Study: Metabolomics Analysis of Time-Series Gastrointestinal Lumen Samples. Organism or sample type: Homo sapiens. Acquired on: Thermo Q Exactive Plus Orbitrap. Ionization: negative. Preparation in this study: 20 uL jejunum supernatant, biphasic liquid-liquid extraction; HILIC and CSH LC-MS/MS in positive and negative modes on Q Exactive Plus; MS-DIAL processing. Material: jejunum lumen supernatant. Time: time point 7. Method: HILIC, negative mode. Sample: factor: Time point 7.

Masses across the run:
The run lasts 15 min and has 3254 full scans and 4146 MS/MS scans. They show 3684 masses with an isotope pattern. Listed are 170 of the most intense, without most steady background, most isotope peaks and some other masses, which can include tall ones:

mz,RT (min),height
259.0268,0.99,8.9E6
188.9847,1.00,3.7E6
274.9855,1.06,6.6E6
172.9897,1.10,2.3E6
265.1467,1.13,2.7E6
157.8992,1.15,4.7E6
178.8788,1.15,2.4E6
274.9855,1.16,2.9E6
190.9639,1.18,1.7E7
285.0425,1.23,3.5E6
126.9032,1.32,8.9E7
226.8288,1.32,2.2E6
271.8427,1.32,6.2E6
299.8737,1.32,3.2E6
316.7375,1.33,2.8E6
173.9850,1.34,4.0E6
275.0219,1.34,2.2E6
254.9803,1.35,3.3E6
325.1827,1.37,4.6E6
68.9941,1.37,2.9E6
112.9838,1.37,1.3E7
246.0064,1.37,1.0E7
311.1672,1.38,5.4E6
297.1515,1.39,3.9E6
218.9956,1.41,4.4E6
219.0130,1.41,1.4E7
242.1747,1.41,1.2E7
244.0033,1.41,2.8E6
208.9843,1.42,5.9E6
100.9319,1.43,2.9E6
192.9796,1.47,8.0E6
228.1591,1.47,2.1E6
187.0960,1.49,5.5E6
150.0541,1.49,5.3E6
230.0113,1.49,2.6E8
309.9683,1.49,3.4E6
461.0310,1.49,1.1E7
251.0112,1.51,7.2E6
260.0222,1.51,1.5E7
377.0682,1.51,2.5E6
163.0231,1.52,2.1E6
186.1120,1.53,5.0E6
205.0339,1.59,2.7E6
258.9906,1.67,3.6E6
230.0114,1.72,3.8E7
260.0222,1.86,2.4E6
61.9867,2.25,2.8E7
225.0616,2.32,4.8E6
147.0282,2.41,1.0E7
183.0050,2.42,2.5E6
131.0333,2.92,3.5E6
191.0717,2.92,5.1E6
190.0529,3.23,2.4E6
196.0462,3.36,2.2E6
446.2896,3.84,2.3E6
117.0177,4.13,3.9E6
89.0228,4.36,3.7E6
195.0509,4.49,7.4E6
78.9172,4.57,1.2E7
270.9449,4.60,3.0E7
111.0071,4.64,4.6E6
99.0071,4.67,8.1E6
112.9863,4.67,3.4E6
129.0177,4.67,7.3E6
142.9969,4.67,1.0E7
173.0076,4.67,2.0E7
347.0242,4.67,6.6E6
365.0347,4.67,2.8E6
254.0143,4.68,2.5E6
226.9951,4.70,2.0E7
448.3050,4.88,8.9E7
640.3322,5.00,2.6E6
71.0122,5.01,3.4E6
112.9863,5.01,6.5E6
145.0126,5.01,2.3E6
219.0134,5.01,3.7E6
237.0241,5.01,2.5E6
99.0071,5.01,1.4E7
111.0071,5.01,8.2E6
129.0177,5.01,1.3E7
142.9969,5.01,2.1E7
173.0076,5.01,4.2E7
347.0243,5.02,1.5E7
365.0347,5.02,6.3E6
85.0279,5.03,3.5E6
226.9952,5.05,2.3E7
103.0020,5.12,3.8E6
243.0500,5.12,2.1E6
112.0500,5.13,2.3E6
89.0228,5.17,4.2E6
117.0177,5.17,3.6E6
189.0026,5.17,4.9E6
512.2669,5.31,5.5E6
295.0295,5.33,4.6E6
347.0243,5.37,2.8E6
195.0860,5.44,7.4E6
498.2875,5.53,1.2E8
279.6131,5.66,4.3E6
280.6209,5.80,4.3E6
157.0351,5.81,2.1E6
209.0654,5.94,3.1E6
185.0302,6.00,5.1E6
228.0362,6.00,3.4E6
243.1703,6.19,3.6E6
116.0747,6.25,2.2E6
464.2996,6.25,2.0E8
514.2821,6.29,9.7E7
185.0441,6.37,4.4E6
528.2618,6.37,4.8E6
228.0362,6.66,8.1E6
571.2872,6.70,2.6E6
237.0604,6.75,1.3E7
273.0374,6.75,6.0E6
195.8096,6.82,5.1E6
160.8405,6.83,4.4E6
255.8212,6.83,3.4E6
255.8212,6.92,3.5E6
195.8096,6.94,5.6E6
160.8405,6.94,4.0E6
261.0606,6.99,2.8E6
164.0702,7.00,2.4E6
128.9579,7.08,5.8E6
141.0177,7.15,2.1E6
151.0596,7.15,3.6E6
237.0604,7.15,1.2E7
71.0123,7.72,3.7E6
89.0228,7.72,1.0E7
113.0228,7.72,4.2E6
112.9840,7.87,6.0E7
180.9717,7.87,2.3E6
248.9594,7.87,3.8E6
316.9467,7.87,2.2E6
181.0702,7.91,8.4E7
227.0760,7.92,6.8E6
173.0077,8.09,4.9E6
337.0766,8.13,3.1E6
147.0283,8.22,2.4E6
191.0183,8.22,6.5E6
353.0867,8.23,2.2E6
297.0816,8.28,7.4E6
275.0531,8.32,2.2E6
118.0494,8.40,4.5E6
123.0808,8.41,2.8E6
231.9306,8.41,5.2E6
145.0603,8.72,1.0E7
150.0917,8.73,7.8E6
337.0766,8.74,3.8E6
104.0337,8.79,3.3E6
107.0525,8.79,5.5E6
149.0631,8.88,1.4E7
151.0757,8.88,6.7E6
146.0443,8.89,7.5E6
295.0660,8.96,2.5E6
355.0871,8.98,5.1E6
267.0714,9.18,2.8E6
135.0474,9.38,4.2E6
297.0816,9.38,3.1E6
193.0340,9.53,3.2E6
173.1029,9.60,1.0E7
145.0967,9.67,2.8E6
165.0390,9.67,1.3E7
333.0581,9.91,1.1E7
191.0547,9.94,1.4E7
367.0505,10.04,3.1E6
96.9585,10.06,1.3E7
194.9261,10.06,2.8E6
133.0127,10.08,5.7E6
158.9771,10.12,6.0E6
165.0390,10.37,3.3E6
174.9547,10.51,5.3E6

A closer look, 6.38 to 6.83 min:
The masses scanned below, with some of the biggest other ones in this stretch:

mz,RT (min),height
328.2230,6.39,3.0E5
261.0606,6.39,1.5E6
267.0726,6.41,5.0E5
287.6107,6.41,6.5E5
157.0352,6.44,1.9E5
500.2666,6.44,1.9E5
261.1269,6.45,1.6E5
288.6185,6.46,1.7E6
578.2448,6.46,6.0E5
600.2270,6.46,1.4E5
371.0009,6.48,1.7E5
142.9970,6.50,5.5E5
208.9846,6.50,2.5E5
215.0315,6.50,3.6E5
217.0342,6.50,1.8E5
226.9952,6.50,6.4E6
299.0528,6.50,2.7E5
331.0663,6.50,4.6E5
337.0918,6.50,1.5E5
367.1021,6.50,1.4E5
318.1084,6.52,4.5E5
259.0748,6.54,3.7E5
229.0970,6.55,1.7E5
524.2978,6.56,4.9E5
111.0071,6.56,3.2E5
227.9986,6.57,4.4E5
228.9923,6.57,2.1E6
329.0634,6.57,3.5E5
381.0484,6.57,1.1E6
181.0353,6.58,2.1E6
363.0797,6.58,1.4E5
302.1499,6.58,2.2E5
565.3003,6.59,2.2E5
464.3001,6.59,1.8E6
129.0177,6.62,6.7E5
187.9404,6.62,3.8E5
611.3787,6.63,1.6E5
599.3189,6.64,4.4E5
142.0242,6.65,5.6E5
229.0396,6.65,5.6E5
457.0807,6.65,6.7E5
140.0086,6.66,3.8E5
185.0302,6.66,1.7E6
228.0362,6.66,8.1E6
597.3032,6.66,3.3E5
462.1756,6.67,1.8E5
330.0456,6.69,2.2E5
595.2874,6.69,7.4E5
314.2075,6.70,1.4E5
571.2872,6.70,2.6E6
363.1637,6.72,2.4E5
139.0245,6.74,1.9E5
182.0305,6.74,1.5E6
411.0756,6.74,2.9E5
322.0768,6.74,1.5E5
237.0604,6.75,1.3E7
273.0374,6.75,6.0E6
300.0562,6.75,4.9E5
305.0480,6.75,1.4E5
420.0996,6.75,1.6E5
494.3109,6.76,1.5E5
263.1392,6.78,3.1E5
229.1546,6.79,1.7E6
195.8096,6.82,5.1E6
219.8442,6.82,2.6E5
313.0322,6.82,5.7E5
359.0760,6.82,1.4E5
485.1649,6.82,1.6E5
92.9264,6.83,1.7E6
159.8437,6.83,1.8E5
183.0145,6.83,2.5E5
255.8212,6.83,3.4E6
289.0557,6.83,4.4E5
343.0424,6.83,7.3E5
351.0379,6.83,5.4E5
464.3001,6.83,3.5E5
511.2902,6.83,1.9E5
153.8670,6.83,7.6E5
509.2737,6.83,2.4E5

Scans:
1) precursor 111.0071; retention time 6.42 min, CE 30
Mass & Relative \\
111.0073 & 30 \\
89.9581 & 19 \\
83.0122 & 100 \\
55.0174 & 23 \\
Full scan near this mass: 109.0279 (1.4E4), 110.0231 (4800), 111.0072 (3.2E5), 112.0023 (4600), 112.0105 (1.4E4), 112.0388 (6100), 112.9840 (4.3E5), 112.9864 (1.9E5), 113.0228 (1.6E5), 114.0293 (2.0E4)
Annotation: Likely formula C5H4O3 ([M-H]-, ion C5H3O3-).
Structure candidates for C5H4O3 [M-H]-, most likely first: 33% 3-hydroxy-2H-pyran-2-one, O=c1occcc1O | 3% 3-Hydroxy-4H-pyran-4-one, O=c1ccocc1O | 64% not listed
Assigned peaks: 111.0073 precursor | 83.0122 C4H3O2- (loss of CO) | 55.0174 C3H3O- (loss of C2O2)

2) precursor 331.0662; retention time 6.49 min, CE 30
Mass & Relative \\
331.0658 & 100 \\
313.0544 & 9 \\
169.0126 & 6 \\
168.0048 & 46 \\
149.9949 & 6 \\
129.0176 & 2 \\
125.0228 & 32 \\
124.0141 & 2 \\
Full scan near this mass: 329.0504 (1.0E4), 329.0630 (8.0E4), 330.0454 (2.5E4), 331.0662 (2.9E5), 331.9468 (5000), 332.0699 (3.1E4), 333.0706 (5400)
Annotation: Likely formula C13H16O10 ([M-H]-, ion C13H15O10-).
Assigned peaks: 331.0658 precursor | 313.0544 C13H13O9- (loss of H2O) | 169.0126 C7H5O5- (loss of C6H10O5) | 129.0176 C5H5O4- | 125.0228 C6H5O3-

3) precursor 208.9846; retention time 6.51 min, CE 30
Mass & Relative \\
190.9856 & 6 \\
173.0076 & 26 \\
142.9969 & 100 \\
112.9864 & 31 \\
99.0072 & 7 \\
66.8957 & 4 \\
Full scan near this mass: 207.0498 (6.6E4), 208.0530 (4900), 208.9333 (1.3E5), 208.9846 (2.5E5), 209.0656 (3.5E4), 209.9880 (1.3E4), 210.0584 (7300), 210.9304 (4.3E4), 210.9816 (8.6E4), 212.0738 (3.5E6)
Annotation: Likely Dehydroascorbic acid, O=C1OC(C(O)CO)C(=O)C1=O (C6H6O6, [M+Cl]-).
Structure candidates for C6H6O6 [M+Cl]-, most likely first: 80% Dehydroascorbic acid, O=C1OC(C(O)CO)C(=O)C1=O | 20% not listed
Assigned peaks: 173.0076 C6H5O6- (loss of HCl) | 142.9969 C5H3O5- (loss of CH3ClO) | 112.9864 C4HO4- (loss of C2H5ClO2) | 99.0072 C4H3O3- (loss of C2H3ClO3)

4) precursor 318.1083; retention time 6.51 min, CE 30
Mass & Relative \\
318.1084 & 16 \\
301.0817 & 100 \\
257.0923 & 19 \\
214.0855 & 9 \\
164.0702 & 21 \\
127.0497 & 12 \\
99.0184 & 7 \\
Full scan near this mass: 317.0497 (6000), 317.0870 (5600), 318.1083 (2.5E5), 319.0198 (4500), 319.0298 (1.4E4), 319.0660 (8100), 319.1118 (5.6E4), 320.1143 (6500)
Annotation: Neutral losses: NH3 to 301.0817. Tentative formulas, best first: C15H16N3O5-, score 0.77; C12H20N3O5S-, score 0.15. If right, neutral C15H17N3O5, [M-H]-. Under C15H16N3O5-: fragment formulas: 301.0817 C15H13N2O5-, 257.0923 C14H13N2O3-, 214.0855 C13H12NO2-, 164.0702 C9H10NO2-, 127.0497 C5H7N2O2-, 99.0184 C3H3N2O2-. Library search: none.

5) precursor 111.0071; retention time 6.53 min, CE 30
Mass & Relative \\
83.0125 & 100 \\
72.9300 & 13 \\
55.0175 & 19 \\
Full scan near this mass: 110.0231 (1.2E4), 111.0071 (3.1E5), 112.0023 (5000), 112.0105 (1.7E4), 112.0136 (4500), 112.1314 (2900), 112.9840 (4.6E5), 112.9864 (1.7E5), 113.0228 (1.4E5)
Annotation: Likely formula C5H4O3 ([M-H]-, ion C5H3O3-).
Structure candidates for C5H4O3 [M-H]-, most likely first: 33% 3-hydroxy-2H-pyran-2-one, O=c1occcc1O | 4% 3-Hydroxy-4H-pyran-4-one, O=c1ccocc1O | 63% not listed
Assigned peaks: 83.0125 C4H3O2- (loss of CO) | 55.0175 C3H3O- (loss of C2O2)

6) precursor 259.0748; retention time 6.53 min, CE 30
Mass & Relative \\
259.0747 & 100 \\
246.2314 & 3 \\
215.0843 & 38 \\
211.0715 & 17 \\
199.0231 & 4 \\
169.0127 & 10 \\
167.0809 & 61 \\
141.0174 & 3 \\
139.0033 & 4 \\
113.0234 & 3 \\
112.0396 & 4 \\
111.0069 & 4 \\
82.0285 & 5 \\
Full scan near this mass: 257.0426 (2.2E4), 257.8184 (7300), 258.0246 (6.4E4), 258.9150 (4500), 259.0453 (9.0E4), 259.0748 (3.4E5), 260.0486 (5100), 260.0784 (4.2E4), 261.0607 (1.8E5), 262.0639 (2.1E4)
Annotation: Tentatively PyroGlu-Met, CSCCC(NC(=O)C1CCC(=O)N1)C(=O)O or a related isomer (C10H16N2O4S, [M-H]-).
Assigned peaks: 259.0747 precursor | 215.0843 C9H15N2O2S- (loss of CO2) | 211.0715 C9H11N2O4- (loss of CH4S) | 167.0809 C8H11N2O2- (loss of C2H4O2S) | 141.0174 C6H5O4- (loss of C4H10N2S) | 113.0234 C5H5O3- (loss of C5H10N2OS) | 112.0396 C5H6NO2- (loss of C5H9NO2S) | 111.0069 C5H3O3- (loss of C5H12N2OS) | 82.0285 C4H4NO- (loss of C6H11NO3S)

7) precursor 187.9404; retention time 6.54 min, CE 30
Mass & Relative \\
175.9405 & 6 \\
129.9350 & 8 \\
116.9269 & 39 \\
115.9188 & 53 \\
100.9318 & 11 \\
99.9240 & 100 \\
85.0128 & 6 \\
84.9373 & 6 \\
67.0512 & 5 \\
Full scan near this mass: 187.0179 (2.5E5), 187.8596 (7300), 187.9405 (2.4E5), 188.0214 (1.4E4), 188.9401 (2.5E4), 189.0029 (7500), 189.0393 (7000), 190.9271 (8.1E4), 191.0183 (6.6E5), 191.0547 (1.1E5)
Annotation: Likely inorganic or metal-containing ion.

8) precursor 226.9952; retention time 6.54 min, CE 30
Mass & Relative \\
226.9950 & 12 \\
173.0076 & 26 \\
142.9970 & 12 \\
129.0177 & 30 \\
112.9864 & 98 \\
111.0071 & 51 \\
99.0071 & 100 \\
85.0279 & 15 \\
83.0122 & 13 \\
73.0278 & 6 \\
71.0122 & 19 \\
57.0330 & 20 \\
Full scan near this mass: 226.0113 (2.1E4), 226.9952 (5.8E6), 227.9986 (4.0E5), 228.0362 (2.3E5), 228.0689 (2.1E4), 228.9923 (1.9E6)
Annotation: Likely formula C6H9ClO7 ([M-H]-, ion C6H8ClO7-).
Structure candidates, most likely first: 8% O=C1OC(C(O)CO)C2(O)OC12O as [M+Cl]- | 7% 5-[(1S)-1,2-dihydroxyethyl]-4-hydroperoxyoxolane-2,3-dione, O=C1OC(C(O)CO)C(OO)C1=O as [M+Cl]- | 6% 5-[(1S)-1,2-dihydroxyethyl]-3,3-dihydroxyoxolane-2,4-dione, O=C1OC(C(O)CO)C(=O)C1(O)O as [M+Cl]- | 4% O=C(O)C(O)C(O)C(Cl)C(O)C(=O)O as [M-H]- (in silico) | 75% not listed
Assigned peaks: 226.9950 precursor | 173.0076 C6H5O6- | 142.9970 C5H3O5- | 129.0177 C5H5O4- (loss of CH3ClO3) | 112.9864 C4HO4- | 111.0071 C5H3O3- | 99.0071 C4H3O3- (loss of C2H5ClO4) | 85.0279 C4H5O2- (loss of C2H3ClO5) | 83.0122 C4H3O2- (loss of C2H5ClO5) | 73.0278 C3H5O2- (loss of C3H3ClO5) | 71.0122 C3H3O2- (loss of C3H5ClO5) | 57.0330 C3H5O- (loss of C3H3ClO6)

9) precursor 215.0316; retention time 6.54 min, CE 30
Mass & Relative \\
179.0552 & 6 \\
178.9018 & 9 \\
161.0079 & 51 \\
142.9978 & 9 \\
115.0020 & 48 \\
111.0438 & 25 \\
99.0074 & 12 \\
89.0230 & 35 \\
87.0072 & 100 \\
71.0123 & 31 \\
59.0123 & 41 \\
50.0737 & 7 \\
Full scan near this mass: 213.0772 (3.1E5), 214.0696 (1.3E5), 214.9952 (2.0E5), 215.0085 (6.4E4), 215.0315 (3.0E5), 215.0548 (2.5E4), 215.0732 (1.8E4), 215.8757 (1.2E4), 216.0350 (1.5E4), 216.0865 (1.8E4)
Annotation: Tentative formulas, best first: C5H12O7P-, score 0.52; C7H7N2O6-, score 0.09. If right, neutral C5H13O7P, [M-H]-. Under C5H12O7P-: assigned ions: 115.0020 C4H3O4-, 99.0074 C4H3O3-, 89.0230 C3H5O3-, 87.0072 C3H3O3-, 71.0123 C3H3O2-, 59.0123 C2H3O2-. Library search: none. The spectrum may be mixed.

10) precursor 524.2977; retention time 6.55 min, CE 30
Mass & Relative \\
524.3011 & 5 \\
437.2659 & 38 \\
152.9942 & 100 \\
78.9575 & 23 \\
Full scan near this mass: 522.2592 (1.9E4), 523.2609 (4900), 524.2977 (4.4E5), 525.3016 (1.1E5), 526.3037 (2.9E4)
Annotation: [M-H]- of LPS 18:0, C24H48NO9P; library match, given at the level the spectrum supports.
Assigned peaks: 152.9942 C3H6O5P- | 78.9575 O3P-

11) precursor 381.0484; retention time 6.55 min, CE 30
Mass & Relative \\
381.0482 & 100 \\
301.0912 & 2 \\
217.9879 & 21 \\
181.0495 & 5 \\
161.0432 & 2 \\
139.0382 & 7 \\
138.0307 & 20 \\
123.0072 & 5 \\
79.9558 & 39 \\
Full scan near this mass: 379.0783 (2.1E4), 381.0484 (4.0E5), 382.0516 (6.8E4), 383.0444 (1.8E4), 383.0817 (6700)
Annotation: Likely formula C13H18O11S ([M-H]-, ion C13H17O11S-). Likely class: Organic sulfuric acids and derivatives.
Structure candidates for C13H18O11S [M-H]-, most likely first: 13% COc1cc(OC2OC(CO)C(O)C(O)C2O)ccc1OS(=O)(=O)O (in silico) | 87% not listed
Assigned peaks: 381.0482 precursor | 301.0912 C13H17O8- (loss of SO3) | 181.0495 C9H9O4- (loss of C4H8O7S) | 139.0382 C7H7O3-

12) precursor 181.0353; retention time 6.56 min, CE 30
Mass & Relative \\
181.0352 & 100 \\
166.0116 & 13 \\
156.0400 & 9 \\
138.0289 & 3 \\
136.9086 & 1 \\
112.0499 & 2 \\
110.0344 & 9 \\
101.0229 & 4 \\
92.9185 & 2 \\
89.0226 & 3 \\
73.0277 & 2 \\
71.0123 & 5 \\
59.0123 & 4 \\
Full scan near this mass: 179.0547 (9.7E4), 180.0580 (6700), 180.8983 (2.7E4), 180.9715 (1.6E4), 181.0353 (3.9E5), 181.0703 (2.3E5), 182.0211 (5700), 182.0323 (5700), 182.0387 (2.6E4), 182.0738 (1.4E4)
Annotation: Likely formula C6H6N4O3 ([M-H]-, ion C6H5N4O3-). Likely class: Imidazopyrimidines.
Assigned peaks: 181.0352 precursor | 138.0289 C5H4N3O2- (loss of HNCO) | 110.0344 C4H4N3O- (loss of C2HNO2) | 71.0123 C3H3O2- (loss of C3H2N4O) | 59.0123 C2H3O2- (loss of C4H2N4O)

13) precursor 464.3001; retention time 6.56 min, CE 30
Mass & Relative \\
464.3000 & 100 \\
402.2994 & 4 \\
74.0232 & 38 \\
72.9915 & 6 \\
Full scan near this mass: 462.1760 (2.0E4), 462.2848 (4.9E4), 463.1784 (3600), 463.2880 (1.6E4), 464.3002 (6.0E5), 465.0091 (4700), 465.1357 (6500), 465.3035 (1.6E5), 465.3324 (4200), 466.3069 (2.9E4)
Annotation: Tentatively glycocholic acid, CC(CCC(=O)NCC(=O)O)C1CCC2C3C(O)CC4CC(O)CCC4(C)C3CC(O)C12C (C26H43NO6, [M-H]-). Likely class: Steroids and steroid derivatives.
Structure candidates for C26H43NO6 [M-H]-, most likely first: 60% glycocholic acid, CC(CCC(=O)NCC(=O)O)C1CCC2C3C(O)CC4CC(O)CCC4(C)C3CC(O)C12C | 4% glycohyocholic acid, CC(CCC(=O)NCC(=O)O)C1CCC2C3C(O)C(O)C4CC(O)CCC4(C)C3CCC12C | 36% not listed
Assigned peaks: 464.3000 precursor | 402.2994 C25H40NO3- (loss of CH2O3) | 74.0232 C2H4NO2- | 72.9915 C2HO3-

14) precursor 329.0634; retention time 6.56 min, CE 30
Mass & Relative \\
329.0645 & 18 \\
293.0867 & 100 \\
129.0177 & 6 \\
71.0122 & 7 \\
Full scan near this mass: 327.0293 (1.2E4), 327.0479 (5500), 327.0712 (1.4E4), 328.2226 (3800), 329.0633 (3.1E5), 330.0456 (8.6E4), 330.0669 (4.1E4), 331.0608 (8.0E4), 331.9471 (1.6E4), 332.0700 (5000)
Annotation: Neutral losses: HCl to 293.0867. Fragments with one fitting formula: 71.0122 C3H3O2-. Tentative formulas, best first: C11H18ClO9-, score 0.11. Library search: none.

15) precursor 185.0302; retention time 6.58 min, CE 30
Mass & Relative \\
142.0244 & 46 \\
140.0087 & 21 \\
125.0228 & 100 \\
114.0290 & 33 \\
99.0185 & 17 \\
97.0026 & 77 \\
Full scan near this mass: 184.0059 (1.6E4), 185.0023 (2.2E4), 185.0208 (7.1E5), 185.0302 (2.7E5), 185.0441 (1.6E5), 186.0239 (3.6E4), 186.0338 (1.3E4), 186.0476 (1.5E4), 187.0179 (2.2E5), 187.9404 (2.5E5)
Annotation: Likely formula C5H6N4O4 ([M-H]-, ion C5H5N4O4-). The spectrum may be mixed.
Structure candidates for C5H6N4O4 [M-H]-, most likely first: 9% NC(=O)C(=O)NC1NC(=O)NC1=O (in silico) | 5% 5-hydroxy-3,4,7,9-tetrahydropurine-2,6,8-trione, O=C1NC(=O)C2(O)NC(=O)NC2N1 | 3% O=C1NC(=O)C2(N1)NC(=O)NC2O (in silico) | 83% not listed
Assigned peaks: 142.0244 C4H4N3O3- (loss of HNCO) | 140.0087 C4H2N3O3- (loss of CH3NO) | 114.0290 C3H4N3O2- (loss of C2HNO2) | 99.0185 C3H3N2O2- (loss of C2H2N2O2) | 97.0026 C3HN2O2- (loss of C2H4N2O2)

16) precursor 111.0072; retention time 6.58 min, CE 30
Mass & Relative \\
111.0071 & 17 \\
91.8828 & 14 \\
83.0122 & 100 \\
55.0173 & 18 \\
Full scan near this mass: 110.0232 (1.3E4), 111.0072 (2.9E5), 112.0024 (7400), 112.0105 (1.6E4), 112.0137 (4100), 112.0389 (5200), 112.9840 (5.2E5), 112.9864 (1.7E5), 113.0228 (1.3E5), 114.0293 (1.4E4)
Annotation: Likely formula C5H4O3 ([M-H]-, ion C5H3O3-).
Structure candidates for C5H4O3 [M-H]-, most likely first: 33% 3-hydroxy-2H-pyran-2-one, O=c1occcc1O | 67% not listed
Assigned peaks: 111.0071 precursor | 83.0122 C4H3O2- (loss of CO) | 55.0173 C3H3O- (loss of C2O2)

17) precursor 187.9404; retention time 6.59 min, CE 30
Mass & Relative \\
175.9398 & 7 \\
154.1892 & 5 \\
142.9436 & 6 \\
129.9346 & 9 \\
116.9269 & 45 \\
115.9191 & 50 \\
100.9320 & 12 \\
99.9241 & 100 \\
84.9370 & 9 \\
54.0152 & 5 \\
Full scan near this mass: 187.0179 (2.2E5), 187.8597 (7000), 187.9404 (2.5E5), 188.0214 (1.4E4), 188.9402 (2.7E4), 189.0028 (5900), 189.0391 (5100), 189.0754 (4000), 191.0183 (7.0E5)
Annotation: Likely inorganic or metal-containing ion.

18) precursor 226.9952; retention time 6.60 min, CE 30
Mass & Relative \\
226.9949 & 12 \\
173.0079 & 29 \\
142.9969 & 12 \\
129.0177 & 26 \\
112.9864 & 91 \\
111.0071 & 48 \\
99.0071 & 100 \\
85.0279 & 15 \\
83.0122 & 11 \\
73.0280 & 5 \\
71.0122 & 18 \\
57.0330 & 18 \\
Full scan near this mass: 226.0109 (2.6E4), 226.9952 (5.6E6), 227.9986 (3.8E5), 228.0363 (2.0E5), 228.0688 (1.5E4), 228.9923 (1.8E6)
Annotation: Likely formula C6H9ClO7 ([M-H]-, ion C6H8ClO7-).
Structure candidates, most likely first: 8% O=C1OC(C(O)CO)C2(O)OC12O as [M+Cl]- | 7% 5-[(1S)-1,2-dihydroxyethyl]-4-hydroperoxyoxolane-2,3-dione, O=C1OC(C(O)CO)C(OO)C1=O as [M+Cl]- | 6% 5-[(1S)-1,2-dihydroxyethyl]-3,3-dihydroxyoxolane-2,4-dione, O=C1OC(C(O)CO)C(=O)C1(O)O as [M+Cl]- | 4% O=C(O)C(O)C(O)C(Cl)C(O)C(=O)O as [M-H]- (in silico) | 75% not listed
Assigned peaks: 226.9949 precursor | 173.0079 C6H5O6- | 142.9969 C5H3O5- | 129.0177 C5H5O4- (loss of CH3ClO3) | 112.9864 C4HO4- | 111.0071 C5H3O3- | 99.0071 C4H3O3- (loss of C2H5ClO4) | 85.0279 C4H5O2- (loss of C2H3ClO5) | 83.0122 C4H3O2- (loss of C2H5ClO5) | 73.0280 C3H5O2- (loss of C3H3ClO5) | 71.0122 C3H3O2- (loss of C3H5ClO5) | 57.0330 C3H5O- (loss of C3H3ClO6)

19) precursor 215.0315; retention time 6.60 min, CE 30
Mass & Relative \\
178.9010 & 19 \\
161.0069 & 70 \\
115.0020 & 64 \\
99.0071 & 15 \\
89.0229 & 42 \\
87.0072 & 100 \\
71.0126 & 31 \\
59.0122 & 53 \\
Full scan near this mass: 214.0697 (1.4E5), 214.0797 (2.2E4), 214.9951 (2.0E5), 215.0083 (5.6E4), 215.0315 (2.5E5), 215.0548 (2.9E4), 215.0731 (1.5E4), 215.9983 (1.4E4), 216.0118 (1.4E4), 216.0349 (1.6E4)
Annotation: Tentative formulas, best first: C5H12O7P-, score 0.59; C7H7N2O6-, score 0.12. If right, neutral C5H13O7P, [M-H]-. Under C5H12O7P-: fragments: 115.0020 C4H3O4-, 99.0071 C4H3O3-, 89.0229 C3H5O3-, 87.0072 C3H3O3-, 71.0126 C3H3O2-, 59.0122 C2H3O2-. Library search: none. The spectrum may be mixed.

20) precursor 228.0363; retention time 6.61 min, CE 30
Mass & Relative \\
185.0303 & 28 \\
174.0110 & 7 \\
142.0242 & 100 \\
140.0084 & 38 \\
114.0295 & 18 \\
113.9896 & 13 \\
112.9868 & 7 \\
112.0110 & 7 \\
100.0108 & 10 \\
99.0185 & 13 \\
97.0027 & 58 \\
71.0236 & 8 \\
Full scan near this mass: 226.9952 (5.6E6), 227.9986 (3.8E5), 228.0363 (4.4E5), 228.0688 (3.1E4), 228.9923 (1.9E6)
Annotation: Ion formula probably C6H6N5O5-.
Assigned peaks: 185.0303 C5H5N4O4- (loss of HNCO) | 142.0242 C4H4N3O3- (loss of C2H2N2O2) | 140.0084 C4H2N3O3- (loss of C2H4N2O2) | 114.0295 C3H4N3O2- (loss of C3H2N2O3) | 99.0185 C3H3N2O2- (loss of C3H3N3O3) | 97.0027 C3HN2O2- (loss of C3H5N3O3) | 71.0236 C2H3N2O- (loss of C4H3N3O4)

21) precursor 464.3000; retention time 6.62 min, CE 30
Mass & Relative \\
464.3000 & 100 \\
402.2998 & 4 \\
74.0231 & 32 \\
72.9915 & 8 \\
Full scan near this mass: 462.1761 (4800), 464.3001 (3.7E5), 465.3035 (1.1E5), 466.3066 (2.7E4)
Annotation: Tentatively glycocholic acid, CC(CCC(=O)NCC(=O)O)C1CCC2C3C(O)CC4CC(O)CCC4(C)C3CC(O)C12C (C26H43NO6, [M-H]-). Likely class: Steroids and steroid derivatives.
Structure candidates for C26H43NO6 [M-H]-, most likely first: 60% glycocholic acid, CC(CCC(=O)NCC(=O)O)C1CCC2C3C(O)CC4CC(O)CCC4(C)C3CC(O)C12C | 4% glycohyocholic acid, CC(CCC(=O)NCC(=O)O)C1CCC2C3C(O)C(O)C4CC(O)CCC4(C)C3CCC12C | 36% not listed
Assigned peaks: 464.3000 precursor | 402.2998 C25H40NO3- (loss of CH2O3) | 74.0231 C2H4NO2- | 72.9915 C2HO3-

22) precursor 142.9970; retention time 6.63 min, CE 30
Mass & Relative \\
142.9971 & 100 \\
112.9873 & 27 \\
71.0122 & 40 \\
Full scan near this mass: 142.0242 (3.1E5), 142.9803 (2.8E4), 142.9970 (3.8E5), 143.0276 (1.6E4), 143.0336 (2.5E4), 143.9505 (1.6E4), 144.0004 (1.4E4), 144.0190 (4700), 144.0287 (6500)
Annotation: Ion formula probably C5H3O5-.
Assigned peaks: 142.9971 precursor | 112.9873 C4HO4- (loss of CH2O) | 71.0122 C3H3O2- (loss of C2O3)

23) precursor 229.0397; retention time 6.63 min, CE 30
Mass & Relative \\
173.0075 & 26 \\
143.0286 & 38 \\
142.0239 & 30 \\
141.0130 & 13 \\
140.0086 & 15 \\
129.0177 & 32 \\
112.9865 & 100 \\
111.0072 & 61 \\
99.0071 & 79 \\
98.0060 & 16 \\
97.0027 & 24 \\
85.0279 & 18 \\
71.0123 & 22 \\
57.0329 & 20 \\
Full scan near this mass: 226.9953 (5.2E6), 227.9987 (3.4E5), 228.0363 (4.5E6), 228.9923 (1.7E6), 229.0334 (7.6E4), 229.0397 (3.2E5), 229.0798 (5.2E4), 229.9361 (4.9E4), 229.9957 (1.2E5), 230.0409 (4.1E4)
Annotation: Ion formula probably C6H6N5O5-. What was isolated is the M+1 isotope of that ion. The spectrum may be mixed.

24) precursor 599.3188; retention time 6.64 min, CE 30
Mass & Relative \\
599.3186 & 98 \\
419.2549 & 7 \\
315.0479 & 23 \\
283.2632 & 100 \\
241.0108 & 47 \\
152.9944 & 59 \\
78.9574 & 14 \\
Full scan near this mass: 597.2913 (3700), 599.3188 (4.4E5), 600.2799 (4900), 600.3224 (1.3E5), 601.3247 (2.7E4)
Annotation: [M-H]- of LPI 18:0, C27H53O12P (rule-based lipid annotation). Branching and the place of the chain on the backbone are not determined.
Assigned peaks: 599.3186 precursor | 419.2549 C21H40O6P- (loss of C6H12O6) | 283.2632 C18H35O2- | 152.9944 C3H6O5P- | 78.9574 O3P-

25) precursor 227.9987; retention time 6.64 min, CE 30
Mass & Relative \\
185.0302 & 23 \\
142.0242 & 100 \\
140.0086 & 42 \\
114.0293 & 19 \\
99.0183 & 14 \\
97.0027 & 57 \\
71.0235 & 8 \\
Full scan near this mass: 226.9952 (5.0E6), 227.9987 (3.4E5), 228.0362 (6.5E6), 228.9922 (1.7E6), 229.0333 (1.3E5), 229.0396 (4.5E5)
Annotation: Likely formula C6H9ClO7 ([M-H]-, ion C6H8ClO7-). What was isolated is the M+1 isotope of that ion. The spectrum may be mixed.

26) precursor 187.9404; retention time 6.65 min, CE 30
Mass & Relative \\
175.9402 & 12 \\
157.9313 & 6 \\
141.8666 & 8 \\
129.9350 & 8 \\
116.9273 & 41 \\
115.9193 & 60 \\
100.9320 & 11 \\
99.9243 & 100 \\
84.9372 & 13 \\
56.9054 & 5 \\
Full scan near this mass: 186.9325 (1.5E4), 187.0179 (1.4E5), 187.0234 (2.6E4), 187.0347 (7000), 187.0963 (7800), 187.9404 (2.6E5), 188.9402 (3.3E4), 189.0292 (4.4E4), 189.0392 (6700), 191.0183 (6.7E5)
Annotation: Likely inorganic or metal-containing ion.

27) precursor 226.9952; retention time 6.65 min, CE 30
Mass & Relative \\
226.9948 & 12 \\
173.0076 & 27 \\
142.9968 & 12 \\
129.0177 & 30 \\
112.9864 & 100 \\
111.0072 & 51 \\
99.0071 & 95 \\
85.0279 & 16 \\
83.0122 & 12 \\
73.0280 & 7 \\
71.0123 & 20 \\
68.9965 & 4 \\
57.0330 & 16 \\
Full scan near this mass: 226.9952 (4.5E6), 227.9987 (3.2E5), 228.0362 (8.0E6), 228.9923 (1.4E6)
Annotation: Likely formula C6H9ClO7 ([M-H]-, ion C6H8ClO7-).
Structure candidates, most likely first: 8% O=C1OC(C(O)CO)C2(O)OC12O as [M+Cl]- | 7% 5-[(1S)-1,2-dihydroxyethyl]-4-hydroperoxyoxolane-2,3-dione, O=C1OC(C(O)CO)C(OO)C1=O as [M+Cl]- | 6% 5-[(1S)-1,2-dihydroxyethyl]-3,3-dihydroxyoxolane-2,4-dione, O=C1OC(C(O)CO)C(=O)C1(O)O as [M+Cl]- | 4% O=C(O)C(O)C(O)C(Cl)C(O)C(=O)O as [M-H]- (in silico) | 75% not listed
Assigned peaks: 226.9948 precursor | 173.0076 C6H5O6- | 142.9968 C5H3O5- | 129.0177 C5H5O4- (loss of CH3ClO3) | 112.9864 C4HO4- | 111.0072 C5H3O3- | 99.0071 C4H3O3- (loss of C2H5ClO4) | 85.0279 C4H5O2- (loss of C2H3ClO5) | 83.0122 C4H3O2- (loss of C2H5ClO5) | 73.0280 C3H5O2- (loss of C3H3ClO5) | 71.0123 C3H3O2- (loss of C3H5ClO5) | 68.9965 C3HO2- (loss of C3H7ClO5) | 57.0330 C3H5O- (loss of C3H3ClO6)

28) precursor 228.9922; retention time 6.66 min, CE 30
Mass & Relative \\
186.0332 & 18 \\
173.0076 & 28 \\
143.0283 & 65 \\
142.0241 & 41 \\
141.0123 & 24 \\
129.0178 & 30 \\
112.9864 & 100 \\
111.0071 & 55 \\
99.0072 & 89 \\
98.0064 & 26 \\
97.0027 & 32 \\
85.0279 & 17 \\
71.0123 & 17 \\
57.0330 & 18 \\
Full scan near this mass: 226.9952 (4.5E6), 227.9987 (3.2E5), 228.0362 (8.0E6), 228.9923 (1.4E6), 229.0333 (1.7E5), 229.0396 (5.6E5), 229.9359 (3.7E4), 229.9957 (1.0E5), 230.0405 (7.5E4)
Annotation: Likely formula C6H9ClO7 ([M-H]-, ion C6H8ClO7-). What was isolated is the M+2 isotope of that ion.

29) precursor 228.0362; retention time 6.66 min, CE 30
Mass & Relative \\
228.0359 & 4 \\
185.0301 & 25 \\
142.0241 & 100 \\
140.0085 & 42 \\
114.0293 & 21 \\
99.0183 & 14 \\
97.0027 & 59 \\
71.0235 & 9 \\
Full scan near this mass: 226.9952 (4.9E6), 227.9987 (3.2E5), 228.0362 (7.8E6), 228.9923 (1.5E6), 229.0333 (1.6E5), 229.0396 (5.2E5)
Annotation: Ion formula probably C6H6N5O5-.
Assigned peaks: 228.0359 precursor | 185.0301 C5H5N4O4- (loss of HNCO) | 142.0241 C4H4N3O3- (loss of C2H2N2O2) | 140.0085 C4H2N3O3- (loss of C2H4N2O2) | 114.0293 C3H4N3O2- (loss of C3H2N2O3) | 99.0183 C3H3N2O2- (loss of C3H3N3O3) | 97.0027 C3HN2O2- (loss of C3H5N3O3) | 71.0235 C2H3N2O- (loss of C4H3N3O4)

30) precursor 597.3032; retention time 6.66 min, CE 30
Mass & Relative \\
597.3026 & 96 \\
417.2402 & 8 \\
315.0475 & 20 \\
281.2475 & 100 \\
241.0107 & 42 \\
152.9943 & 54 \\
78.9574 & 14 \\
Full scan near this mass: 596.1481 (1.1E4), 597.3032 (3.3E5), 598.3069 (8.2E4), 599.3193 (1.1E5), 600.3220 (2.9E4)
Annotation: lysophosphatidylinositol; LPI 18:1; C27H51O12P; [M-H]-.
Assigned peaks: 597.3026 precursor | 417.2402 C21H38O6P- (loss of C6H12O6) | 281.2475 C18H33O2- | 152.9943 C3H6O5P- | 78.9574 O3P-

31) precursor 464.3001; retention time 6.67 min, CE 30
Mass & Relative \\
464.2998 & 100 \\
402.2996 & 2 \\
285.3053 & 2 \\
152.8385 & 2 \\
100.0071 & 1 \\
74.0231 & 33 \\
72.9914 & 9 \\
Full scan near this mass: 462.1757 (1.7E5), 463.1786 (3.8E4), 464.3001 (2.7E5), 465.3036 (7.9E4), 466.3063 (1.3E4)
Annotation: Tentatively glycocholic acid, CC(CCC(=O)NCC(=O)O)C1CCC2C3C(O)CC4CC(O)CCC4(C)C3CC(O)C12C (C26H43NO6, [M-H]-). Likely class: Steroids and steroid derivatives.
Structure candidates for C26H43NO6 [M-H]-, most likely first: 60% glycocholic acid, CC(CCC(=O)NCC(=O)O)C1CCC2C3C(O)CC4CC(O)CCC4(C)C3CC(O)C12C | 4% glycohyocholic acid, CC(CCC(=O)NCC(=O)O)C1CCC2C3C(O)C(O)C4CC(O)CCC4(C)C3CCC12C | 36% not listed
Assigned peaks: 464.2998 precursor | 402.2996 C25H40NO3- (loss of CH2O3) | 74.0231 C2H4NO2- | 72.9914 C2HO3-

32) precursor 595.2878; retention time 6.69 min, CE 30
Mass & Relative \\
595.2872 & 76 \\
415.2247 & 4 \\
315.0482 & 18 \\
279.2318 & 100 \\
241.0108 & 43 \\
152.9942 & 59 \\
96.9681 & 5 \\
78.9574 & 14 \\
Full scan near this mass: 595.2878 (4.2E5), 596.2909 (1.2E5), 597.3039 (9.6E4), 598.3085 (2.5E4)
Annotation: Fragments are those of a lysophosphatidylinositol. Mass fits LPI 18:2, C27H49O12P, as [M-H]-.
Assigned peaks: 595.2872 precursor | 415.2247 C21H36O6P- (loss of C6H12O6) | 279.2318 C18H31O2- | 152.9942 C3H6O5P- | 96.9681 H2O4P- | 78.9574 O3P-

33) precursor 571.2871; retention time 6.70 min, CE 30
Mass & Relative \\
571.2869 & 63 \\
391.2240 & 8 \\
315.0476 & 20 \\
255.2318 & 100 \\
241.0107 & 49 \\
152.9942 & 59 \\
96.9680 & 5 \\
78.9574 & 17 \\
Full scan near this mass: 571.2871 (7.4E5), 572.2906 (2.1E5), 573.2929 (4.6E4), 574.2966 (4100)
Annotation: Fragments are those of a lysophosphatidylinositol. Mass fits LPI 16:0, C25H49O12P, as [M-H]-.
Assigned peaks: 571.2869 precursor | 391.2240 C19H36O6P- (loss of C6H12O6) | 315.0476 C9H16O10P- | 255.2318 C16H31O2- | 152.9942 C3H6O5P- | 96.9680 H2O4P- | 78.9574 O3P-

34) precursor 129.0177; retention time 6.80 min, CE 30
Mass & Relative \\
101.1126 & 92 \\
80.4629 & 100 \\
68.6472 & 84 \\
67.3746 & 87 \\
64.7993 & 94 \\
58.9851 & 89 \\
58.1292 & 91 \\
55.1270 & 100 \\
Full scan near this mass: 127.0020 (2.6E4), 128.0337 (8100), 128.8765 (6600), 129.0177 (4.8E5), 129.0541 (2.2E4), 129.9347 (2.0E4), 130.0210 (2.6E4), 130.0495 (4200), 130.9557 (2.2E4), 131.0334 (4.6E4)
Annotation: Composition C5H5O4-; not identified further. This scan alone may not settle the call. Some main peaks are unassigned, so the spectrum may be mixed.

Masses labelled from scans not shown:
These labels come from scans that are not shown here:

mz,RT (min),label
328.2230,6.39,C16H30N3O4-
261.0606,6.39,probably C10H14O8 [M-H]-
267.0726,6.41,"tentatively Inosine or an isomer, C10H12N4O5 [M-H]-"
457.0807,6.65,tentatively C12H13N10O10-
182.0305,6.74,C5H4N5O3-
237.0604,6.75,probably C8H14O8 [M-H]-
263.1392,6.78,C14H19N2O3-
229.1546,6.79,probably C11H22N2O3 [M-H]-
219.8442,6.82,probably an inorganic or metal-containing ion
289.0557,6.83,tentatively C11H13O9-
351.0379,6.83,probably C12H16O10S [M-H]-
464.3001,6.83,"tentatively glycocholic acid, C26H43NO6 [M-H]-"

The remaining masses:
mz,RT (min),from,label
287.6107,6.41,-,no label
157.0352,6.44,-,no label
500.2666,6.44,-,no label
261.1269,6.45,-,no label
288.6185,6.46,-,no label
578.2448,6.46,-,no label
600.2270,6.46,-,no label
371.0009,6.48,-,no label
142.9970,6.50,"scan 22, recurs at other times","tentatively C5H3O5- (perhaps background, or a peak's tail)"
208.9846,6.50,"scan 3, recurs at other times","likely Dehydroascorbic acid, C6H6O6 [M+Cl]- (perhaps background, or a peak's tail)"
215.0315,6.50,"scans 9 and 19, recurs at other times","no label (perhaps background, or a peak's tail)"
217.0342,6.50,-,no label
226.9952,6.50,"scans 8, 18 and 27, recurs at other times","probably C6H9ClO7 [M-H]- (perhaps background, or a peak's tail)"
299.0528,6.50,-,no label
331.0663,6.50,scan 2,probably C13H16O10 [M-H]-
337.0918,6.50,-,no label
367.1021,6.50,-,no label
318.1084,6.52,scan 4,no label
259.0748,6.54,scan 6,"tentatively PyroGlu-Met or an isomer, C10H16N2O4S [M-H]-"
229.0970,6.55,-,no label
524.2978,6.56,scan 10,"putatively LPS 18:0, C24H48NO9P [M-H]-"
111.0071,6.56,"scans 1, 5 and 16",probably C5H4O3 [M-H]-
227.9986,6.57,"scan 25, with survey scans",probably an isotope peak of 226.9952
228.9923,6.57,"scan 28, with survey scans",probably an isotope peak of 226.9952
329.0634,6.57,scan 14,no label
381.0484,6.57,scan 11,probably C13H18O11S [M-H]-
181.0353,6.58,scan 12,probably C6H6N4O3 [M-H]-
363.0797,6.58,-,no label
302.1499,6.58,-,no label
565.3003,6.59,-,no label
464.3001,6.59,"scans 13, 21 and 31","tentatively glycocholic acid, C26H43NO6 [M-H]-"
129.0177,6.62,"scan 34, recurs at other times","probably C5H5O4- (the spectrum may be mixed) (perhaps background, or a peak's tail)"
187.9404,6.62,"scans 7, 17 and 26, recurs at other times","probably an inorganic or metal-containing ion (perhaps background, or a peak's tail)"
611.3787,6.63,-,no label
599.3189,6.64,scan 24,"LPI 18:0, C27H53O12P [M-H]-"
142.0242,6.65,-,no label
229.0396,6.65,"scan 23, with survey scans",probably an isotope peak of 228.0362
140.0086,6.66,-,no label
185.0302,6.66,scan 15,probably C5H6N4O4 [M-H]- (the spectrum may be mixed)
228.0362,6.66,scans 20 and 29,tentatively C6H6N5O5-
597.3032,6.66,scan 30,"LPI 18:1, C27H51O12P [M-H]-"
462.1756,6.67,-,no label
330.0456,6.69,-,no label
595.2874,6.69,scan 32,"LPI 18:2, C27H49O12P [M-H]-"
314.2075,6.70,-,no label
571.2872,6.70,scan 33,"LPI 16:0, C25H49O12P [M-H]-"
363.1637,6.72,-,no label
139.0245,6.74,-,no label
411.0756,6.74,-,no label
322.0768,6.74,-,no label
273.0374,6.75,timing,probably [M+Cl]- of the molecule that gives 237.0604 (C8H14O8)
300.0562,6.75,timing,probably [M+NO3]- of the molecule that gives 237.0604 (C8H14O8)
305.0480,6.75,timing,probably [M-H+HCOONa]- of the molecule that gives 237.0604 (C8H14O8)
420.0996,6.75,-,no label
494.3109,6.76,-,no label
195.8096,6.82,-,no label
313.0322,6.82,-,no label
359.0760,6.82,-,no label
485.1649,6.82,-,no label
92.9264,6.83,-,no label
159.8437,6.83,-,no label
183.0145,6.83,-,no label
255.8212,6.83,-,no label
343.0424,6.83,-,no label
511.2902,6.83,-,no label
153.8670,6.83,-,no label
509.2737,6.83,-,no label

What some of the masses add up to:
- At 6.75 min, 4 masses probably come from one molecule, C8H14O8: 237.0604 [M-H]-, 273.0374 [M+Cl]-, 300.0562 [M+NO3]- and 305.0480 [M-H+HCOONa]-.